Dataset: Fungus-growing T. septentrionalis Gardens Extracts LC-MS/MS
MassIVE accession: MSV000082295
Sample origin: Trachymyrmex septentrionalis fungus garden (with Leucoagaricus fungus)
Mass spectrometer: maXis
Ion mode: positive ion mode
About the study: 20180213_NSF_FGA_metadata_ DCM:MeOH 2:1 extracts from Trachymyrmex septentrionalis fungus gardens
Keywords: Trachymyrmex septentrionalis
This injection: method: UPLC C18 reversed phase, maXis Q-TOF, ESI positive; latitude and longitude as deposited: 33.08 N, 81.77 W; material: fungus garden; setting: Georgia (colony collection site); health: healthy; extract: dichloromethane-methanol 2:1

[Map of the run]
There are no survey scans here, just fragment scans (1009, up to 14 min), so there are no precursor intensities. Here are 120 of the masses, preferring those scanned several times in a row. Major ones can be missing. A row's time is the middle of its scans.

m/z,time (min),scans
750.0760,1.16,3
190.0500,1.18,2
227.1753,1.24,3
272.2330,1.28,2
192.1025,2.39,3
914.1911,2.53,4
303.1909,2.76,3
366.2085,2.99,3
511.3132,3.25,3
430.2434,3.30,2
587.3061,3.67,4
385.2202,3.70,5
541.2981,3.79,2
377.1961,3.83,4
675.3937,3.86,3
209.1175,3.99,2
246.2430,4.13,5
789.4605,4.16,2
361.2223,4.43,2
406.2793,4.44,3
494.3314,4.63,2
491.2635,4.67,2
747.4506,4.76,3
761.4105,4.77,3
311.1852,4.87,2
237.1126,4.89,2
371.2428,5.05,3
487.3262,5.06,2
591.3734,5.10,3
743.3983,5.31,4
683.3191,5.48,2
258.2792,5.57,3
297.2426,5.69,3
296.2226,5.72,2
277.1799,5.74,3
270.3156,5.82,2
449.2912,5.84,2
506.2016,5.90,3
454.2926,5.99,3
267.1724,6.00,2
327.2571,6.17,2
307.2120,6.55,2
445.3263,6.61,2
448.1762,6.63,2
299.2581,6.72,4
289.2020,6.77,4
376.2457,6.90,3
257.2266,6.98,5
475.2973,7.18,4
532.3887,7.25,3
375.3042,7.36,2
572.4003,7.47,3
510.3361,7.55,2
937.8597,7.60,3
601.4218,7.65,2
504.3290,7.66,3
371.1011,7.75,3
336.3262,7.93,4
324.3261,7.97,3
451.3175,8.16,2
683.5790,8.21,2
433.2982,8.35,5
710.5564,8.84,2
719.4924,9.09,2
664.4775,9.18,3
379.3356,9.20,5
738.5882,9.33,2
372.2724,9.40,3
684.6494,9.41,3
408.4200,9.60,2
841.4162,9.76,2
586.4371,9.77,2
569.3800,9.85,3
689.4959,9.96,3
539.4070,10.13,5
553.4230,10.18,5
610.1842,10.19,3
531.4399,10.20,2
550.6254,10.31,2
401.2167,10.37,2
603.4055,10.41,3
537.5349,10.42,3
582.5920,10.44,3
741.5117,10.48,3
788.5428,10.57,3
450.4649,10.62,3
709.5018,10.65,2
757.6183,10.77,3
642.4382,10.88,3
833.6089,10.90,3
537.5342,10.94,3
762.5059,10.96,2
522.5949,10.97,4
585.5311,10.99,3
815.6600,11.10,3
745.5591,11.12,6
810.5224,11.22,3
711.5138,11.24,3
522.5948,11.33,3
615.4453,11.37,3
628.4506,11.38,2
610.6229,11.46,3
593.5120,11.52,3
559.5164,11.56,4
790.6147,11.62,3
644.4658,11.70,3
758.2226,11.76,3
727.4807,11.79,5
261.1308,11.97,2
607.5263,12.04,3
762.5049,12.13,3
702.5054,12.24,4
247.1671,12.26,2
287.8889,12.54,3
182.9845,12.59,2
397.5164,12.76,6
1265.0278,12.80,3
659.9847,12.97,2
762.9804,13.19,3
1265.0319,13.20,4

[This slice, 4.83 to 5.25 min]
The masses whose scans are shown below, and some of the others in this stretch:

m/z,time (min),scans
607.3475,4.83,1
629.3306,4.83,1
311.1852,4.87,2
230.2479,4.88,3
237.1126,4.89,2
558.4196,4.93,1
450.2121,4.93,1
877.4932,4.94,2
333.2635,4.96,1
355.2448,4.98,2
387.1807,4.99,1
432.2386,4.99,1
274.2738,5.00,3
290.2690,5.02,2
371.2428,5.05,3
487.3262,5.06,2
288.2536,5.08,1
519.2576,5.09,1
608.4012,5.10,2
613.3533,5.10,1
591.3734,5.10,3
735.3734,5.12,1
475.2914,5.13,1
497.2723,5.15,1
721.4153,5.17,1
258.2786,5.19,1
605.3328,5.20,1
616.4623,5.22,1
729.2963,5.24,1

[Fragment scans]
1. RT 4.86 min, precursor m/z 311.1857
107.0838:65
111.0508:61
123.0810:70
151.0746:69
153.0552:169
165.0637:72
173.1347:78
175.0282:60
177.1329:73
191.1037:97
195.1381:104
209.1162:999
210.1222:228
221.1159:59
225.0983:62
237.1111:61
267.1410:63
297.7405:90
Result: Ion C17H27O5+, likely [M+H]+ of C17H26O5; structure open.
Peak formulas, by exact mass:
- 123.0810 = C8H11O+
- 151.0746 = C9H11O2+
- 153.0552 = C8H9O3+
- 195.1381 = C12H19O2+
- 209.1162 = C12H17O3+
- 221.1159 = C13H17O3+ loss of C4H10O2
- 237.1111 = C13H17O4+ loss of C4H10O
Candidates for C17H26O5 [M+H]+, with the chance of each:
- COCCCOc1cc(CC(C(=O)O)C(C)C)ccc1OC 14%
- none of these 86%

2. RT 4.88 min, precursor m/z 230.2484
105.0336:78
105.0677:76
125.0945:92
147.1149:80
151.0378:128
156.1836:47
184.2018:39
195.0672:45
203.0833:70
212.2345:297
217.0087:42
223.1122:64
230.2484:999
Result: Tentative composition C14H32NO+. A better scan would help confirm this.

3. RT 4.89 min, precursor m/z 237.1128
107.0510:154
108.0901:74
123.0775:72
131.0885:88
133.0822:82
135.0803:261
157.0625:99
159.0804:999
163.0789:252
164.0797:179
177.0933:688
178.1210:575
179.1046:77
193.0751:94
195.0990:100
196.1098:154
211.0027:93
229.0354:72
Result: Tentative composition C13H17O4+. Much of the strong signal is not assigned to this ion.

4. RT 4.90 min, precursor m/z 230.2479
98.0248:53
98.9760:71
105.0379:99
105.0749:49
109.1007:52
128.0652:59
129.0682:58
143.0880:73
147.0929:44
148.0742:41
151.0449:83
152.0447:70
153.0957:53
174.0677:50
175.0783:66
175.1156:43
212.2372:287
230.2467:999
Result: Tentative composition C14H32NO+.

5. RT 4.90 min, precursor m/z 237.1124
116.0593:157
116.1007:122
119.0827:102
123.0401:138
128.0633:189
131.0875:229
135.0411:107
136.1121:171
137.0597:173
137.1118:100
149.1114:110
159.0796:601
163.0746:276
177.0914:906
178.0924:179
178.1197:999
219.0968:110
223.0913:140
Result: Ion C13H17O4+, likely [M+H]+ of C13H16O4; structure open. Much of the strong signal is not assigned to this ion.

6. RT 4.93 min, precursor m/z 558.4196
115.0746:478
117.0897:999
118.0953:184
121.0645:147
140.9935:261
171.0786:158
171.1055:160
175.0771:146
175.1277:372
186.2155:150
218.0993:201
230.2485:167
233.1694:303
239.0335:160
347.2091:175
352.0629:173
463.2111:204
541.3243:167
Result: Tentative composition C27H60NO10+. Much of the strong signal is not assigned to this ion.

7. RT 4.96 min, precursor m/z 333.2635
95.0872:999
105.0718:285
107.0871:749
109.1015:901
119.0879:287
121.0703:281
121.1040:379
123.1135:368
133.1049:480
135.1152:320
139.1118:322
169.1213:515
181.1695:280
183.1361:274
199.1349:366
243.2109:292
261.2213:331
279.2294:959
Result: Low-mass fragments fit 109.1015 C8H13+. No formula scored well. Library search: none.

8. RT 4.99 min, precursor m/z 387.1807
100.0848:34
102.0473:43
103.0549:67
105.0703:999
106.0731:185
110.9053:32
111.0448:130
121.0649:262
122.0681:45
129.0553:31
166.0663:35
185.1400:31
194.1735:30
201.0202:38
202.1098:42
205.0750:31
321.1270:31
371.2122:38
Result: Ion C22H27O6+, likely [M+H]+ of C22H26O6; structure open.
Peak formulas, by exact mass:
- 103.0549 = C8H7+
- 105.0703 = C8H9+
- 111.0448 = C6H7O2+
- 121.0649 = C8H9O+
Candidates for C22H26O6 [M+H]+, with the chance of each:
- Cc1ccc(C2OC3COC(c4ccc(C)cc4)OC3C(C(O)CO)O2)cc1 51%
- Cc1ccc(C2OCC(C3OC(c4ccc(C)cc4)OC3C(O)CO)O2)cc1 5%
- Cc1ccc(C2OCC(C(O)C(O)C3COC(c4ccc(C)cc4)O3)O2)cc1 4%
- none of these 40%

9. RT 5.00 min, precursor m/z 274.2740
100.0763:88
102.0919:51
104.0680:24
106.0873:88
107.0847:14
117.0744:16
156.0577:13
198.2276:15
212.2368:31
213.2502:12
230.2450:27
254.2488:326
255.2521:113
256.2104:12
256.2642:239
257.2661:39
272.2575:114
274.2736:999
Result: The ion is C16H36NO2+.

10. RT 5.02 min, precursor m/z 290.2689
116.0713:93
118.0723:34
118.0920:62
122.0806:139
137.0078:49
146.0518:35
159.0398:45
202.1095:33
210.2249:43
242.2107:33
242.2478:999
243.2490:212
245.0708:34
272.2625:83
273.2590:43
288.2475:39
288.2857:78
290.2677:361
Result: Tentative composition C16H36NO3+.
Peak formulas, by exact mass:
- 116.0713 = C5H10NO2+
- 122.0806 = C4H12NO3+
- 242.2478 = C15H32NO+ loss of CH4O2
- 290.2677 = C16H36NO3+ (precursor)

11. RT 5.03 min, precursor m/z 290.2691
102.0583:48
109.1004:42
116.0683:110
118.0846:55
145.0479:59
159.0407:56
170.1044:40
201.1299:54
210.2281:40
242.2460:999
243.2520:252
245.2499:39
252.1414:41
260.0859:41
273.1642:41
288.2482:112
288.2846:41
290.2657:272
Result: Tentative composition C16H36NO3+. A better scan would help confirm this.

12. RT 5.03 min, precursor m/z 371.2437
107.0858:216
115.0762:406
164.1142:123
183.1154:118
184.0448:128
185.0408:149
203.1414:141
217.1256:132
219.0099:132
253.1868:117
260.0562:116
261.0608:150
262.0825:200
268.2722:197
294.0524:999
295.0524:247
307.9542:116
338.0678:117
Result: Low-mass fragments fit 115.0762 C6H11O2+, 107.0858 C8H11+. No formula scored well. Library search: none.

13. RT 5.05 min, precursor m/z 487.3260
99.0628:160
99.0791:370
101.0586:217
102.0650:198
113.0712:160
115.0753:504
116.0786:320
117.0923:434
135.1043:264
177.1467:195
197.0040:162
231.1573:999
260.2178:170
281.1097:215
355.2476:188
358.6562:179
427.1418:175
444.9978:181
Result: Low-mass fragments fit 117.0923 C6H13O2+, 113.0712 C5H9N2O+, 102.0650 C3H8N3O+. No formula scored well. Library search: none.

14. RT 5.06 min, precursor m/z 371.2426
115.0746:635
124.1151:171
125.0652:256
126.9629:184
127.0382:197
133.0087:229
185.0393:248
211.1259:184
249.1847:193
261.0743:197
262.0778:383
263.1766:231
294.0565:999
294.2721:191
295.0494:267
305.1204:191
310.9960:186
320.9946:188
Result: No formula scored well. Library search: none.

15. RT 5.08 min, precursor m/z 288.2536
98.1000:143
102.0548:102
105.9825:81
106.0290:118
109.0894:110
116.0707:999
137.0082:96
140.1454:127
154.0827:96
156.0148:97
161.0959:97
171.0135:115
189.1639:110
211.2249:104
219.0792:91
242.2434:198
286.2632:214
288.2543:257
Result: Ion C16H34NO3+, likely [M+H]+ of C16H33NO3; structure open.
Peak formulas, by exact mass:
- 102.0548 = C4H8NO2+
- 116.0707 = C5H10NO2+
- 189.1639 = C14H21+
- 288.2543 = C16H34NO3+ (precursor)

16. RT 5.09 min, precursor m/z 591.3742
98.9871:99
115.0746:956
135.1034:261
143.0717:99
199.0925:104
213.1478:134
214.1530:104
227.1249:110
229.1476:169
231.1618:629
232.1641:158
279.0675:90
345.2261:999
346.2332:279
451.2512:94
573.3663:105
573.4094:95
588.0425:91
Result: Mass differences fit H2O to 573.3663. Ranked ion formulas (unconfirmed): C31H51N4O7+, score 0.56. If right, neutral C31H50N4O7, [M+H]+. Under C31H51N4O7+: fragment formulas: 573.3663 C31H49N4O6+, 451.2512 C28H35O5+, 346.2332 C16H32N3O5+, 231.1618 C13H19N4+, 227.1249 C7H19N2O6+, 213.1478 C12H21O3+, 199.0925 C5H15N2O6+, 143.0717 C7H11O3+, 115.0746 C6H11O2+. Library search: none.

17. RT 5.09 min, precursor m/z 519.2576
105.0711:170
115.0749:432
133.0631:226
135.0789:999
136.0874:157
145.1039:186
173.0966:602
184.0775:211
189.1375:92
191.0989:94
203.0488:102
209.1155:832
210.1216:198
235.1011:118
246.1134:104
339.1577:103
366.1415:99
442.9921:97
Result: Low-mass fragments fit 105.0711 C8H9+. No formula scored well. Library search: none.

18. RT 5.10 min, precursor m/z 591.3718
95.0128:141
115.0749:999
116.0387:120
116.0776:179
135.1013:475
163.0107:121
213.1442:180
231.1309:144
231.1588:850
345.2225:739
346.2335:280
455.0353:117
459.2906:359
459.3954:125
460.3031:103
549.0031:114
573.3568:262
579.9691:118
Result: Low-mass fragments fit 135.1013 C6H15O3+, 95.0128 C5H3O2+. No formula scored well. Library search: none.

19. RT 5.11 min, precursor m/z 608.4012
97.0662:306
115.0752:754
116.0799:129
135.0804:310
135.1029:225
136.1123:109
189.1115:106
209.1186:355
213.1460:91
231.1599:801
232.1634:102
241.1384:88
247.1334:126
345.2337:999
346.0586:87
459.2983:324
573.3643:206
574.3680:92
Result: Mass differences fit H2O + NH3 to 573.3643. Low-mass fragments fit 136.1123 C9H14N+. No formula scored well. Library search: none.

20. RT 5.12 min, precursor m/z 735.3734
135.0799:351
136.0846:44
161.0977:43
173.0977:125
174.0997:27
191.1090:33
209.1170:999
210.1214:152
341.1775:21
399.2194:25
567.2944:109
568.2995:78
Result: Ion C42H55O11+, likely [M+H]+ of C42H54O11; structure open. Class: Benzene and substituted derivatives.
Peak formulas, by exact mass:
- 135.0799 = C9H11O+
- 209.1170 = C12H17O3+
- 567.2944 = C33H43O8+
Candidates for C42H54O11 [M+H]+, with the chance of each:
- CC(C)(c1ccc(OCC(O)CO)cc1)c1ccc(OCC(O)COCC(O)COc2ccc(C(C)(C)c3ccc(OCC(O)CO)cc3)cc2)cc1 (in silico) 20%
- CC(C)(c1ccc(OCC(O)CO)cc1)c1ccc(OCC(O)COC(CO)COc2ccc(C(C)(C)c3ccc(OCC(O)CO)cc3)cc2)cc1 12%
- none of these 68%

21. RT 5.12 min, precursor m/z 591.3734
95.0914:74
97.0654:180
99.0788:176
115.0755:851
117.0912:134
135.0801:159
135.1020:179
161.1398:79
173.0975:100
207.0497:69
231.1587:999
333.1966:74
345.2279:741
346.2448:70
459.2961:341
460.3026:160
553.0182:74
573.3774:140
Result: Low-mass fragments fit 161.1398 C6H17N4O+, 135.1020 C6H15O3+. No formula scored well. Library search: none.

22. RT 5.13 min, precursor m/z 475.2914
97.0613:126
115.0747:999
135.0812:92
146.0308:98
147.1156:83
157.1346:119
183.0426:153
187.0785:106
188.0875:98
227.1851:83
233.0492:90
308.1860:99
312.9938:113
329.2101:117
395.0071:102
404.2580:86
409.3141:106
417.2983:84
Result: Low-mass fragments fit 157.1346 C8H17N2O+, 135.0812 C9H11O+. No formula scored well. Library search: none.

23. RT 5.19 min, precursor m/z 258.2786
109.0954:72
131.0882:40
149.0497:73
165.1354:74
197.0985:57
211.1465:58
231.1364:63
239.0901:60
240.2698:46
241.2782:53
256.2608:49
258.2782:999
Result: Tentative composition C16H36NO+.

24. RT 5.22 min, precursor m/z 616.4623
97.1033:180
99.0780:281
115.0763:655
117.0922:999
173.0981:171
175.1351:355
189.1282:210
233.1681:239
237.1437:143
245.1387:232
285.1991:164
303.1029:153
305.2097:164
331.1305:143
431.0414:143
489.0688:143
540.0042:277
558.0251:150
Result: Tentative composition C30H66NO11+.

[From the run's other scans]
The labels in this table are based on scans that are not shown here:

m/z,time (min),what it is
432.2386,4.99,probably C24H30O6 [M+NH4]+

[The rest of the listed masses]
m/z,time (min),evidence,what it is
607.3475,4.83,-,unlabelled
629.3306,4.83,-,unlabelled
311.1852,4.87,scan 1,probably C17H26O5 [M+H]+
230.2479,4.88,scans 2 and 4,tentatively C14H32NO+
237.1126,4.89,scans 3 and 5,probably C13H16O4 [M+H]+ (the spectrum may be mixed)
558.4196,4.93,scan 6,tentatively C27H60NO10+ (the spectrum may be mixed)
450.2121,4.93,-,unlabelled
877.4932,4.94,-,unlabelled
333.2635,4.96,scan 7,unlabelled
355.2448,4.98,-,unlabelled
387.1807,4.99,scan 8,probably C22H26O6 [M+H]+
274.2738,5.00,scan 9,probably C16H36NO2+
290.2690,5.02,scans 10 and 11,tentatively C16H36NO3+
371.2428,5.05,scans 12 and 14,unlabelled
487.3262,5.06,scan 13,unlabelled
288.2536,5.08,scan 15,probably C16H33NO3 [M+H]+
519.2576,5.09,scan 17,unlabelled
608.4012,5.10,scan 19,unlabelled
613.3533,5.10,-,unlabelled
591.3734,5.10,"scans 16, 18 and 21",unlabelled
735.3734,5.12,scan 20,probably C42H54O11 [M+H]+
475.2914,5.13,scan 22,unlabelled
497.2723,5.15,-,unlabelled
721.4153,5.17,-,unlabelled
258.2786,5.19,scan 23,tentatively C16H36NO+
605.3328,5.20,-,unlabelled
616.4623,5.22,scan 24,tentatively C30H66NO11+
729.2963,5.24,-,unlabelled